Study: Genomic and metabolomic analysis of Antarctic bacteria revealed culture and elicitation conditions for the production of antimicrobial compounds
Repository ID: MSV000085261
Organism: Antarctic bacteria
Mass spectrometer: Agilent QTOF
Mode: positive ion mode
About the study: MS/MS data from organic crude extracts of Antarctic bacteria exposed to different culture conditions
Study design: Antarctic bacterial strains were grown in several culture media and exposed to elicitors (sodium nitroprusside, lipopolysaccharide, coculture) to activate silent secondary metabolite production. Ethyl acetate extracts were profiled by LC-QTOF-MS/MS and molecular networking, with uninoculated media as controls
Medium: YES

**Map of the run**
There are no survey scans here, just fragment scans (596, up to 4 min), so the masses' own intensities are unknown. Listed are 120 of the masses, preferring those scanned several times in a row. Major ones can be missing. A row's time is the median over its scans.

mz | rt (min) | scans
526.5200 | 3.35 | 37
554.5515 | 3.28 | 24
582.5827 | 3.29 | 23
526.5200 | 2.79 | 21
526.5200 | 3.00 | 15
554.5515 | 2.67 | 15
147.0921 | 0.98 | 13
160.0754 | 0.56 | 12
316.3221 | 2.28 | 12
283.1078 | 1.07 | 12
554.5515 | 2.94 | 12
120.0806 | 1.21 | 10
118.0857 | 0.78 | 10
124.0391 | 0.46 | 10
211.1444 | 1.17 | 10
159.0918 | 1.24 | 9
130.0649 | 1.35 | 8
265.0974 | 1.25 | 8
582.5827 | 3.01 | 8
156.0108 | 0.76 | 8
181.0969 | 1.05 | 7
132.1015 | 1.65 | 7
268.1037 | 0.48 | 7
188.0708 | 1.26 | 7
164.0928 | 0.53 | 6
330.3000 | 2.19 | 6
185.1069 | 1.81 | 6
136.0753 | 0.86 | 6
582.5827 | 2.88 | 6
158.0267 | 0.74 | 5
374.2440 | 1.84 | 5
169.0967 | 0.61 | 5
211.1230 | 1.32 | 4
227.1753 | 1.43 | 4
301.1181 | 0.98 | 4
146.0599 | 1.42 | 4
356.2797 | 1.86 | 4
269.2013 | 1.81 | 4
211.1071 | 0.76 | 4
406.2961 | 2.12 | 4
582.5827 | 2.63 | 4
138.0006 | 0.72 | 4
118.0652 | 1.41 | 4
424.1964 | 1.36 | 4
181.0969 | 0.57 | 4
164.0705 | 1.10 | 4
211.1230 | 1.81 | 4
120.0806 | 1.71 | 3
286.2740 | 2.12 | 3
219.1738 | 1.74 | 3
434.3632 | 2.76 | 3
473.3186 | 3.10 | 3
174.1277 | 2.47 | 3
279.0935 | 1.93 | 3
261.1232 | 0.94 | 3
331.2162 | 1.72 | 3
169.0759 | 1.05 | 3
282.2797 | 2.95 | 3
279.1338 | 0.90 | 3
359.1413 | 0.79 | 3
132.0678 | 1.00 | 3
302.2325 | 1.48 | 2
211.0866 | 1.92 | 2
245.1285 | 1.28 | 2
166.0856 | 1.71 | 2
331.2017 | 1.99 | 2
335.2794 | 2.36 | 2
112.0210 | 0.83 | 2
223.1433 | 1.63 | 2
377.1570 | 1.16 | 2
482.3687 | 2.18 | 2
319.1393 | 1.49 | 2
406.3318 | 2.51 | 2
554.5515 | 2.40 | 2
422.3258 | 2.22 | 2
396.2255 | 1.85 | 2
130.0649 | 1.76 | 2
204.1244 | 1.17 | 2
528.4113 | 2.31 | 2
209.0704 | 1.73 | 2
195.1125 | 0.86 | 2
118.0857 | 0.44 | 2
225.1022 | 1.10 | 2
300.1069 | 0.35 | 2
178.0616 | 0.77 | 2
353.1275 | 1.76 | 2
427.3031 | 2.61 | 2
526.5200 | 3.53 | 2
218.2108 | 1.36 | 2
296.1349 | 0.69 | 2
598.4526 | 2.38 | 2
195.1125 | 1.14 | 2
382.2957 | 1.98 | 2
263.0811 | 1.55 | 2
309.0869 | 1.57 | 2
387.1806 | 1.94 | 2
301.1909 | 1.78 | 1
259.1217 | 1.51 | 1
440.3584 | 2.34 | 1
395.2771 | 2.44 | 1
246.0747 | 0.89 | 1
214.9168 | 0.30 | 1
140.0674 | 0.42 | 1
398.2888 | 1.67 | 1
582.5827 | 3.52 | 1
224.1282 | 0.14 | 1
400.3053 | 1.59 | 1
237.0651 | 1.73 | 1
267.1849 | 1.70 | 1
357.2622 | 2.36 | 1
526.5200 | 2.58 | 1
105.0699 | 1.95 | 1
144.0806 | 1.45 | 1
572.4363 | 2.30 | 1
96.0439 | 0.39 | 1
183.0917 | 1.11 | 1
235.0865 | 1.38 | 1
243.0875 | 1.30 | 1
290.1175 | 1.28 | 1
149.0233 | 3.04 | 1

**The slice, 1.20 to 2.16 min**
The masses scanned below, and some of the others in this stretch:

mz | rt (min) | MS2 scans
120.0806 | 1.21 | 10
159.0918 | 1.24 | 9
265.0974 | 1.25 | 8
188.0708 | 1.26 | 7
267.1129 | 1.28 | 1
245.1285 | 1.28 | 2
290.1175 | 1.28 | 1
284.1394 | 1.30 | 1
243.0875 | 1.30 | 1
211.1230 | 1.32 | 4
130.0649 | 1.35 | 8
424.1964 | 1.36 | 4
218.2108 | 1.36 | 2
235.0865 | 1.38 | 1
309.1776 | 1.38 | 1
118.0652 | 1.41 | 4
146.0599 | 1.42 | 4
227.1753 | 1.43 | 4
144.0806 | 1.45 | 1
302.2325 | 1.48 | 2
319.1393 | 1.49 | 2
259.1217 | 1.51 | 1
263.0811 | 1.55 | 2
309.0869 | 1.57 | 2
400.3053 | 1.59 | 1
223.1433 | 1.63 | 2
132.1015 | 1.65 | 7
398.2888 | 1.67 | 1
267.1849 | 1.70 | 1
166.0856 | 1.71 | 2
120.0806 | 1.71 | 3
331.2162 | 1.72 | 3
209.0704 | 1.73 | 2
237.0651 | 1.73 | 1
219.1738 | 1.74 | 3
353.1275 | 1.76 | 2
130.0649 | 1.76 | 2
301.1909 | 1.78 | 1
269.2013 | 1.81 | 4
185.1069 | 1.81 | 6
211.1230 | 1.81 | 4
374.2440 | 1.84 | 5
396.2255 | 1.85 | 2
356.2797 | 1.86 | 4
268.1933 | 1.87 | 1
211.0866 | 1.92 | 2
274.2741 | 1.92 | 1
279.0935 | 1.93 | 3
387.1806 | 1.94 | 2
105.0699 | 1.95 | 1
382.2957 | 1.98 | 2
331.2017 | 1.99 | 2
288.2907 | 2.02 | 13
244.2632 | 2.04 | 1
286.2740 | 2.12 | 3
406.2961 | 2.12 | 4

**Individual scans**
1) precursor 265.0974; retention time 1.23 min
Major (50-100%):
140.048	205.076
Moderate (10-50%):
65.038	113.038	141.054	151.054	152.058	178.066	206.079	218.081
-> Likely formula C16H12N2O2 ([M+H]+, ion C16H13N2O2+). Confidence 0.97.
Structure candidates for C16H12N2O2 [M+H]+, most likely first:
Perlolyrine, OCc1ccc(-c2nccc3c2[nH]c2ccccc23)o1: 22%
2-(1H-indolizino[8,7-b]indol-2-yl)acetic acid, O=C(O)CC1=Cn2ccc3c4ccccc4nc-3c2C1: 7%
[2-(9H-pyrido[3,4-b]indol-1-yl)furan-3-yl]methanol, OCc1ccoc1-c1nccc2c1[nH]c1ccccc12: 3%
none of these: 68%
Assigned peaks:
65.038 C5H5+
113.038 C9H5+
140.048 C10H6N+
151.054 C12H7+
205.076 C14H9N2+

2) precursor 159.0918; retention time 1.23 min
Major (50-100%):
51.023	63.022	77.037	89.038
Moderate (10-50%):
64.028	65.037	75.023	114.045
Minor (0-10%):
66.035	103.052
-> Likely formula C10H10N2 ([M+H]+, ion C10H11N2+). Confidence 0.98.
Assigned peaks:
51.023 C4H3+
63.022 C5H3+
65.037 C5H5+
77.037 C6H5+
89.038 C7H5+

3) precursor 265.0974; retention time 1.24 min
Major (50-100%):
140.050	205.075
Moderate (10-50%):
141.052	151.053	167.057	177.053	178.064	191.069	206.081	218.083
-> Likely formula C16H12N2O2 ([M+H]+, ion C16H13N2O2+). Confidence 0.97.
Structure candidates for C16H12N2O2 [M+H]+, most likely first:
Perlolyrine, OCc1ccc(-c2nccc3c2[nH]c2ccccc23)o1: 22%
2-(1H-indolizino[8,7-b]indol-2-yl)acetic acid, O=C(O)CC1=Cn2ccc3c4ccccc4nc-3c2C1: 7%
[2-(9H-pyrido[3,4-b]indol-1-yl)furan-3-yl]methanol, OCc1ccoc1-c1nccc2c1[nH]c1ccccc12: 3%
none of these: 68%
Assigned peaks:
140.050 C10H6N+
151.053 C12H7+
178.064 C13H8N+
205.075 C14H9N2+

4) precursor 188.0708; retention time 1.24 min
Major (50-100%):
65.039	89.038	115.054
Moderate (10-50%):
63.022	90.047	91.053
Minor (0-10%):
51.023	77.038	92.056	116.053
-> The ion is C11H10NO2+. Confidence 1.00.
Assigned peaks:
51.023 C4H3+
63.022 C5H3+
65.039 C5H5+
77.038 C6H5+
89.038 C7H5+
91.053 C7H7+
115.054 C9H7+

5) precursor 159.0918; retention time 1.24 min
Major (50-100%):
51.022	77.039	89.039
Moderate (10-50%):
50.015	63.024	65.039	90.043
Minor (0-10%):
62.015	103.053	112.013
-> Likely formula C10H10N2 ([M+H]+, ion C10H11N2+). Confidence 0.98.
Assigned peaks:
51.022 C4H3+
63.024 C5H3+
65.039 C5H5+
77.039 C6H5+
89.039 C7H5+
103.053 C8H7+

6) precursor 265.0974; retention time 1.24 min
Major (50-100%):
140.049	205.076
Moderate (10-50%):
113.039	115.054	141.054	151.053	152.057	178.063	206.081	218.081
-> Likely formula C16H12N2O2 ([M+H]+, ion C16H13N2O2+). Confidence 0.97.
Structure candidates for C16H12N2O2 [M+H]+, most likely first:
Perlolyrine, OCc1ccc(-c2nccc3c2[nH]c2ccccc23)o1: 22%
2-(1H-indolizino[8,7-b]indol-2-yl)acetic acid, O=C(O)CC1=Cn2ccc3c4ccccc4nc-3c2C1: 7%
[2-(9H-pyrido[3,4-b]indol-1-yl)furan-3-yl]methanol, OCc1ccoc1-c1nccc2c1[nH]c1ccccc12: 3%
none of these: 68%
Assigned peaks:
113.039 C9H5+
115.054 C9H7+
140.049 C10H6N+
151.053 C12H7+
178.063 C13H8N+
205.076 C14H9N2+

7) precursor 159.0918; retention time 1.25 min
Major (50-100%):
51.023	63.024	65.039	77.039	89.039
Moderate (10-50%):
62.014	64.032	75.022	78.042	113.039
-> Likely formula C10H10N2 ([M+H]+, ion C10H11N2+). Confidence 0.97.
Assigned peaks:
51.023 C4H3+
63.024 C5H3+
65.039 C5H5+
77.039 C6H5+
89.039 C7H5+
113.039 C9H5+

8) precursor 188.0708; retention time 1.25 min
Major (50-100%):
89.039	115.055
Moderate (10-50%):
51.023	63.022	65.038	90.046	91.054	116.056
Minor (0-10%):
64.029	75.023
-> The ion is C11H10NO2+. Confidence 1.00.
Assigned peaks:
51.023 C4H3+
63.022 C5H3+
65.038 C5H5+
89.039 C7H5+
91.054 C7H7+
115.055 C9H7+

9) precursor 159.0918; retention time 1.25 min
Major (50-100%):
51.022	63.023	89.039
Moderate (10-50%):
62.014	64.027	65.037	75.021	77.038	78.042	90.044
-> Likely formula C10H10N2 ([M+H]+, ion C10H11N2+). Confidence 0.97.
Assigned peaks:
51.022 C4H3+
63.023 C5H3+
77.038 C6H5+
89.039 C7H5+

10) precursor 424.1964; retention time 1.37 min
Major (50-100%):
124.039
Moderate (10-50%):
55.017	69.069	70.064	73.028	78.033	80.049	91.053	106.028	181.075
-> Fragments with one fitting formula: 80.049 C5H6N+, 73.028 C3H5O2+, 70.064 C4H8N+, 69.069 C5H9+, 55.017 C3H3O+. Formula: undetermined. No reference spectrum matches.

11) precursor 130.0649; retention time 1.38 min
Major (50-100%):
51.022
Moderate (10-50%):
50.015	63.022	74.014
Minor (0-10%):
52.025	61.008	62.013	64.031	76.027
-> C9H7N, seen as [M+H]+. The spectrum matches Quinoline, c1ccc2ncccc2c1 (MSI level 2). Class: Quinolines and derivatives.
Assigned peaks:
51.022 C4H3+
63.022 C5H3+

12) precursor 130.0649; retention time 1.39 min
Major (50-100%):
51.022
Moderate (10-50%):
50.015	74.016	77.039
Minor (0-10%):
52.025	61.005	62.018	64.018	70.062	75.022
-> C9H7N, seen as [M+H]+. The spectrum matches Quinoline, c1ccc2ccccc2n1 (MSI level 2). Compound class: Organoheterocyclic compounds / Quinolines and derivatives.
Assigned peaks:
51.022 C4H3+
77.039 C6H5+ phenyl

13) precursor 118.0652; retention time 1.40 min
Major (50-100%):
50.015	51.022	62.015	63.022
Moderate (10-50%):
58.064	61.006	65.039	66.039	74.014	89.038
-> The ion is C8H8N+. Confidence 1.00. Class: Indoles and derivatives.
Assigned peaks:
51.022 C4H3+
63.022 C5H3+
65.039 C5H5+
89.038 C7H5+

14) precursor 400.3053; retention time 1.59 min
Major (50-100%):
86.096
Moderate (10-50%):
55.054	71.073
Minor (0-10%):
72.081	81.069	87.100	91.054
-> Tentative composition C22H42NO5+. Confidence 0.57.
Assigned peaks:
55.054 C4H7+
86.096 C5H12N+

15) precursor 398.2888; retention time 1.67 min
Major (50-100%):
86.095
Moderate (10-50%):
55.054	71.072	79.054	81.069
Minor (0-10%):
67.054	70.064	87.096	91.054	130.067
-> Tentative composition C22H40NO5+. Confidence 0.86.
Assigned peaks:
55.054 C4H7+
67.054 C5H7+
70.064 C4H8N+
79.054 C6H7+
81.069 C6H9+
86.095 C5H12N+
91.054 C7H7+

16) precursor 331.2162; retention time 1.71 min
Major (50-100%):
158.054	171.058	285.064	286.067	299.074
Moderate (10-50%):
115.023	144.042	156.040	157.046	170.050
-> Tentative composition C23H27N2+. A better scan would help confirm this. Some main peaks are unassigned, so the spectrum may be mixed.

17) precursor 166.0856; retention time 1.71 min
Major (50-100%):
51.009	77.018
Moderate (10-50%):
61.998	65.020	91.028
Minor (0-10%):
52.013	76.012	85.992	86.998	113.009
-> Likely formula C9H11NO2 ([M+H]+, ion C9H12NO2+). Some main peaks are unassigned, so the spectrum may be mixed.

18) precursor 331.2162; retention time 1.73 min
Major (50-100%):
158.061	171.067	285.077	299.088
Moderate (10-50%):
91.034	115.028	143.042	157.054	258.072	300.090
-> Tentative composition C23H27N2+. A better scan would help confirm this. Some main peaks are unassigned, so the spectrum may be mixed.

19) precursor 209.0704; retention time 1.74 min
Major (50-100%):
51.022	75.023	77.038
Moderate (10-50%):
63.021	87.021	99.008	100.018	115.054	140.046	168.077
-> Candidate ion formulas, none certain: C13H9N2O+ 0.73; C11H14O2P+ 0.15; C12H14ClO+ 0.09. Top candidate: [M+H]+ of C13H8N2O. If C13H9N2O+: assigned product ions: 115.054 C9H7+, 77.038 C6H5+, 63.021 C5H3+, 51.022 C4H3+. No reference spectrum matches.

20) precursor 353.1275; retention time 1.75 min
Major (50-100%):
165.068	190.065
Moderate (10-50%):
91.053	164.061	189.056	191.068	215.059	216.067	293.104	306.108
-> Mass differences fit C2H4O2 to 293.104. Formula: undetermined. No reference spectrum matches.

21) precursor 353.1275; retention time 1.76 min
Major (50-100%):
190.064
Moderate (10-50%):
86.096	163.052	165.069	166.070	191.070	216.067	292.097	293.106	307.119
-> Mass differences fit C2H4O2 to 293.106. Fragments with one fitting formula: 86.096 C5H12N+. Candidate ion formulas, none certain: C15H21N4O4S+ 0.21. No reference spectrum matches.

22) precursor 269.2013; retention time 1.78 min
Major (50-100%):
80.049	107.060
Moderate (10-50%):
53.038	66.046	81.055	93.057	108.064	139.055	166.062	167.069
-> [M+H]+ of C18H24N2, probably 6PPD, CC(C)CC(C)Nc1ccc(Nc2ccccc2)cc1. Confidence 0.88. Class: Organonitrogen compounds.
Structure candidates for C18H24N2 [M+H]+, most likely first:
6PPD, CC(C)CC(C)Nc1ccc(Nc2ccccc2)cc1: 88%
4-N-hexan-2-yl-1-N-phenylbenzene-1,4-diamine, CCCCC(C)Nc1ccc(Nc2ccccc2)cc1: 4%
none of these: 8%
Assigned peaks:
53.038 C4H5+
80.049 C5H6N+
107.060 C6H7N2+
139.055 C11H7+

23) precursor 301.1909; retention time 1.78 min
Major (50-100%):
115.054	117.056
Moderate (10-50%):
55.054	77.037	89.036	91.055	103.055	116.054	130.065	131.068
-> Fragments with one fitting formula: 130.065 C9H8N+, 103.055 C8H7+, 55.054 C4H7+. Commonly read as 130.065 (indole methylene), though other structures fit. Formula: undetermined. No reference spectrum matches.

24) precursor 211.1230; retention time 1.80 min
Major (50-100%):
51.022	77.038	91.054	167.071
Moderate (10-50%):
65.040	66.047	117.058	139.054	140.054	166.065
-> Likely formula C14H14N2 ([M+H]+, ion C14H15N2+). Confidence 0.87.
Structure candidates for C14H14N2 [M+H]+, most likely first:
N,N-diphenylaziridin-1-amine, c1ccc(N(c2ccccc2)N2CC2)cc1: 7%
2-ethenyl-1,1-diphenylhydrazine, C=CNN(c1ccccc1)c1ccccc1: 5%
none of these: 88%
Assigned peaks:
51.022 C4H3+
65.040 C5H5+
77.038 C6H5+
91.054 C7H7+
139.054 C11H7+
166.065 C12H8N+

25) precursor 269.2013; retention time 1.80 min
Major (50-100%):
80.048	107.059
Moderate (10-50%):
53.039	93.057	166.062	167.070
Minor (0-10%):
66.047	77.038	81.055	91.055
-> [M+H]+ of C18H24N2, probably 6PPD, CC(C)CC(C)Nc1ccc(Nc2ccccc2)cc1. Confidence 0.88.
Structure candidates for C18H24N2 [M+H]+, most likely first:
6PPD, CC(C)CC(C)Nc1ccc(Nc2ccccc2)cc1: 88%
4-N-hexan-2-yl-1-N-phenylbenzene-1,4-diamine, CCCCC(C)Nc1ccc(Nc2ccccc2)cc1: 4%
none of these: 8%
Assigned peaks:
53.039 C4H5+
77.038 C6H5+ phenyl
80.048 C5H6N+
91.055 C7H7+
107.059 C6H7N2+

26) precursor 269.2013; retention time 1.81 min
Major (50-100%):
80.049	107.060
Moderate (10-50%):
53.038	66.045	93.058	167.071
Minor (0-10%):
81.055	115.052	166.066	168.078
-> [M+H]+ of C18H24N2, probably 6PPD, CC(C)CC(C)Nc1ccc(Nc2ccccc2)cc1. Confidence 0.89. Class: Organonitrogen compounds.
Structure candidates for C18H24N2 [M+H]+, most likely first:
6PPD, CC(C)CC(C)Nc1ccc(Nc2ccccc2)cc1: 89%
4-N-hexan-2-yl-1-N-phenylbenzene-1,4-diamine, CCCCC(C)Nc1ccc(Nc2ccccc2)cc1: 4%
none of these: 7%
Assigned peaks:
53.038 C4H5+
80.049 C5H6N+
107.060 C6H7N2+

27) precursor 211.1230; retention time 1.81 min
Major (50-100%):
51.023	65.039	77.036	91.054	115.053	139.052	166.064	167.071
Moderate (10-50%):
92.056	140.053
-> Likely formula C14H14N2 ([M+H]+, ion C14H15N2+). Confidence 0.88.
Structure candidates for C14H14N2 [M+H]+, most likely first:
N,N-diphenylaziridin-1-amine, c1ccc(N(c2ccccc2)N2CC2)cc1: 7%
2-ethenyl-1,1-diphenylhydrazine, C=CNN(c1ccccc1)c1ccccc1: 5%
none of these: 88%
Assigned peaks:
51.023 C4H3+
65.039 C5H5+
91.054 C7H7+
115.053 C9H7+
139.052 C11H7+
166.064 C12H8N+

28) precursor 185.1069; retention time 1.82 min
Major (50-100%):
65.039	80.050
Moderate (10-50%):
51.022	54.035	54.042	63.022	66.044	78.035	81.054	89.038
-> [M+H]+ of C12H12N2; a weak lead is N-Phenyl-1,4-benzenediamine, Nc1ccc(Nc2ccccc2)cc1 or something close to it. Confidence 0.60.
Structure candidates for C12H12N2 [M+H]+, most likely first:
N-Phenyl-1,4-benzenediamine, Nc1ccc(Nc2ccccc2)cc1: 25%
none of these: 75%
Assigned peaks:
51.022 C4H3+
54.035 C3H4N+
63.022 C5H3+
65.039 C5H5+
78.035 C5H4N+
80.050 C5H6N+
89.038 C7H5+

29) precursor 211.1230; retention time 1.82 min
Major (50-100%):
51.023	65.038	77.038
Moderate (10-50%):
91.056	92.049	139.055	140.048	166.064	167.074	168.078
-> Likely formula C14H14N2 ([M+H]+, ion C14H15N2+). Confidence 0.87.
Structure candidates for C14H14N2 [M+H]+, most likely first:
N,N-diphenylaziridin-1-amine, c1ccc(N(c2ccccc2)N2CC2)cc1: 7%
2-ethenyl-1,1-diphenylhydrazine, C=CNN(c1ccccc1)c1ccccc1: 5%
none of these: 88%
Assigned peaks:
51.023 C4H3+
65.038 C5H5+
77.038 C6H5+
92.049 C6H6N+
139.055 C11H7+
140.048 C10H6N+
166.064 C12H8N+

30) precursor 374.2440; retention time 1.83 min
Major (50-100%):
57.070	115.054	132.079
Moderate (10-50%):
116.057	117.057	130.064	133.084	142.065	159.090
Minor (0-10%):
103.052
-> Fragments with one fitting formula: 142.065 C10H8N+, 57.070 C4H9+. Formula: undetermined. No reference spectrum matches.

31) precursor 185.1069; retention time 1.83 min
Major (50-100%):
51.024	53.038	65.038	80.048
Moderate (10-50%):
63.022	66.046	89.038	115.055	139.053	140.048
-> Likely formula C12H12N2 ([M+H]+, ion C12H13N2+). Confidence 0.96.
Assigned peaks:
51.024 C4H3+
53.038 C4H5+
63.022 C5H3+
65.038 C5H5+
89.038 C7H5+
115.055 C9H7+
139.053 C11H7+
140.048 C10H6N+

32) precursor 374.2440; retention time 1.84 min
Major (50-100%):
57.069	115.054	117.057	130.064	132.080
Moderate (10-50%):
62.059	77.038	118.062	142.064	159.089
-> Fragments with one fitting formula: 132.080 C9H10N+, 115.054 C9H7+, 77.038 C6H5+, 62.059 C2H8NO+, 57.069 C4H9+. Formula: undetermined. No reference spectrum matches.

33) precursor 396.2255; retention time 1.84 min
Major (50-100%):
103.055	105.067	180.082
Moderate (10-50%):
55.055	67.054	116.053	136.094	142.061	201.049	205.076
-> Fragments with one fitting formula: 55.055 C4H7+. Formula: undetermined. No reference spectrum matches.

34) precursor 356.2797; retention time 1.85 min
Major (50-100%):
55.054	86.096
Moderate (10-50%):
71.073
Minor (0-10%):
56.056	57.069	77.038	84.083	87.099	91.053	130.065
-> Tentative composition C20H38NO4+. A better scan would help confirm this. Confidence 0.76.
Assigned peaks:
55.054 C4H7+
86.096 C5H12N+
91.053 C7H7+
130.065 C9H8N+

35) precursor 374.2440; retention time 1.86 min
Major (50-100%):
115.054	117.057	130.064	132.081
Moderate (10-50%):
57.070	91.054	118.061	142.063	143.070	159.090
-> Fragments with one fitting formula: 132.081 C9H10N+, 115.054 C9H7+, 57.070 C4H9+. Formula: undetermined. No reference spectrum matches.

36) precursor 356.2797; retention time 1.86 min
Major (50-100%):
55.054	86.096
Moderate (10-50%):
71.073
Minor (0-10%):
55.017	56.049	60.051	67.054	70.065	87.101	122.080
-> Tentative composition C20H38NO4+. A better scan would help confirm this. Confidence 0.67.
Assigned peaks:
55.017 C3H3O+
55.054 C4H7+
56.049 C3H6N+
70.065 C4H8N+
86.096 C5H12N+

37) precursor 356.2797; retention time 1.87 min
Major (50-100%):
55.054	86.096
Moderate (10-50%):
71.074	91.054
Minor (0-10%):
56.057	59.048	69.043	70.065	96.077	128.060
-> Tentative composition C20H38NO4+. A better scan would help confirm this. Confidence 0.73.
Assigned peaks:
55.054 C4H7+
59.048 C3H7O+
70.065 C4H8N+
86.096 C5H12N+
91.054 C7H7+

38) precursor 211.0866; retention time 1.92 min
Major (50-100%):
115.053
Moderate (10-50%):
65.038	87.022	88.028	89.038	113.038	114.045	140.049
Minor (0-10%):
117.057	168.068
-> Likely formula C13H10N2O ([M+H]+, ion C13H11N2O+). Confidence 0.87.
Assigned peaks:
65.038 C5H5+
89.038 C7H5+
113.038 C9H5+
115.053 C9H7+
140.049 C10H6N+

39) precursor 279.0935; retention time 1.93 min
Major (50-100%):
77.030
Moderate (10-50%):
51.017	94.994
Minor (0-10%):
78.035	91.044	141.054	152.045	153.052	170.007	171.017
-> Tentative composition C18H16OP+. A better scan would help confirm this. Some main peaks are unassigned, so the spectrum may be mixed.

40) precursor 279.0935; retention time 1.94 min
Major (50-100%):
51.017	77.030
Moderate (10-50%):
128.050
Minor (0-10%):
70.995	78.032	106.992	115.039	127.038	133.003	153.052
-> Tentative composition C18H16OP+. A better scan would help confirm this. Some main peaks are unassigned, so the spectrum may be mixed.

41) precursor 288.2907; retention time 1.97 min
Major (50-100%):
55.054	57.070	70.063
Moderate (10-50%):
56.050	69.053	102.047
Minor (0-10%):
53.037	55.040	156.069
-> Tentative composition C17H38NO2+. Confidence 0.72.
Assigned peaks:
53.037 C4H5+
55.054 C4H7+
57.070 C4H9+

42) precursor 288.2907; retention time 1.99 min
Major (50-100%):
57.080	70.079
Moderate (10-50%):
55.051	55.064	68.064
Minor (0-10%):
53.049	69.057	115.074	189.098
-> Tentative composition C17H38NO2+. A better scan would help confirm this. Some main peaks are unassigned, so the spectrum may be mixed.

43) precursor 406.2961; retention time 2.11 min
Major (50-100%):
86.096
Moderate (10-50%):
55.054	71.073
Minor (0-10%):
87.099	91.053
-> Candidate ion formulas, none certain: C21H44NO4S+ 0.53; C24H40NO4+ 0.40. If C21H44NO4S+: fragments: 91.053 C7H7+, 86.096 C5H12N+, 55.054 C4H7+. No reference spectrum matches.

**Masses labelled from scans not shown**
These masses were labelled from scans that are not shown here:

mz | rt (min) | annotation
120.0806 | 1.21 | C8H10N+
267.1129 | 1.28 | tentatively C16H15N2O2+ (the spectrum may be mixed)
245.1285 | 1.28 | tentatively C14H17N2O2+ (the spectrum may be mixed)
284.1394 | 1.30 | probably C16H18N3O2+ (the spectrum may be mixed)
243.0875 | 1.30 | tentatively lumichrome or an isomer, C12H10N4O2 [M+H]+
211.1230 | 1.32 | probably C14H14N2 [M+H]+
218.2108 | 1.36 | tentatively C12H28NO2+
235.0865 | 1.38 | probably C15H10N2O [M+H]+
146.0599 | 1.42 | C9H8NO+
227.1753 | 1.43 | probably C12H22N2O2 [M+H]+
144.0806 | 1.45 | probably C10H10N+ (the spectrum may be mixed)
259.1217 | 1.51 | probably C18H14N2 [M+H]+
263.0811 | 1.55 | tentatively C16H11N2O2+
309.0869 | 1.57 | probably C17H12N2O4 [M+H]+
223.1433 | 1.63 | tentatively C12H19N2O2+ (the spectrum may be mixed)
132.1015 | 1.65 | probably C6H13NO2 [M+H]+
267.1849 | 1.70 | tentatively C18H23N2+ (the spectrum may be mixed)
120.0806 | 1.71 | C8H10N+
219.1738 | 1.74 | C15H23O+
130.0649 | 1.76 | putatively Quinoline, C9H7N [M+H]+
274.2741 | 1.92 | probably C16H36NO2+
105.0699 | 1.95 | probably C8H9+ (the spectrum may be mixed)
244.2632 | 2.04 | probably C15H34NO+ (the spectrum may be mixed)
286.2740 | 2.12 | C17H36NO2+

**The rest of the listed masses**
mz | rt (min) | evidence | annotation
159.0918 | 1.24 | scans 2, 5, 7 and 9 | probably C10H10N2 [M+H]+
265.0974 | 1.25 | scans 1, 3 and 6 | probably C16H12N2O2 [M+H]+
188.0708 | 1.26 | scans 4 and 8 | C11H10NO2+
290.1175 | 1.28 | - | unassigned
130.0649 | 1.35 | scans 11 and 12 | putatively Quinoline, C9H7N [M+H]+
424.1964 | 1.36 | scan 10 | unassigned
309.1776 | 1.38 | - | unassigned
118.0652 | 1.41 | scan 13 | C8H8N+
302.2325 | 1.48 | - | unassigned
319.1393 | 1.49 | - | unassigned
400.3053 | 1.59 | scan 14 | tentatively C22H42NO5+
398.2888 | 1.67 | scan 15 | tentatively C22H40NO5+
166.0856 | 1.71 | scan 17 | probably C9H11NO2 [M+H]+ (the spectrum may be mixed)
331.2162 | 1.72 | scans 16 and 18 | tentatively C23H27N2+ (the spectrum may be mixed)
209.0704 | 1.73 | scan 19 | unassigned
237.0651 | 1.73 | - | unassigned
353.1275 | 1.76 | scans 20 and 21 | unassigned
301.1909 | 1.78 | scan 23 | unassigned
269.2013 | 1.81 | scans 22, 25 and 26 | likely 6PPD, C18H24N2 [M+H]+, usually a lab contaminant
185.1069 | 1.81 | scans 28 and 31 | tentatively N-Phenyl-1,4-benzenediamine or an isomer, C12H12N2 [M+H]+, usually a lab contaminant
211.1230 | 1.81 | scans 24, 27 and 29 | probably C14H14N2 [M+H]+
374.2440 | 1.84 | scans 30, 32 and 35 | unassigned
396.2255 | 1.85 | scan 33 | unassigned
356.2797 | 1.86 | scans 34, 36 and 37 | tentatively C20H38NO4+
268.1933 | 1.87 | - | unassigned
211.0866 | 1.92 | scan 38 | probably C13H10N2O [M+H]+
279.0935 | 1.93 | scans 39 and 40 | tentatively C18H16OP+ (the spectrum may be mixed)
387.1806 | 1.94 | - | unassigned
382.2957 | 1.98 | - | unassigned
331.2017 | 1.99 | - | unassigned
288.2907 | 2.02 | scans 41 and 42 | tentatively C17H38NO2+
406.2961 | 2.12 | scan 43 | unassigned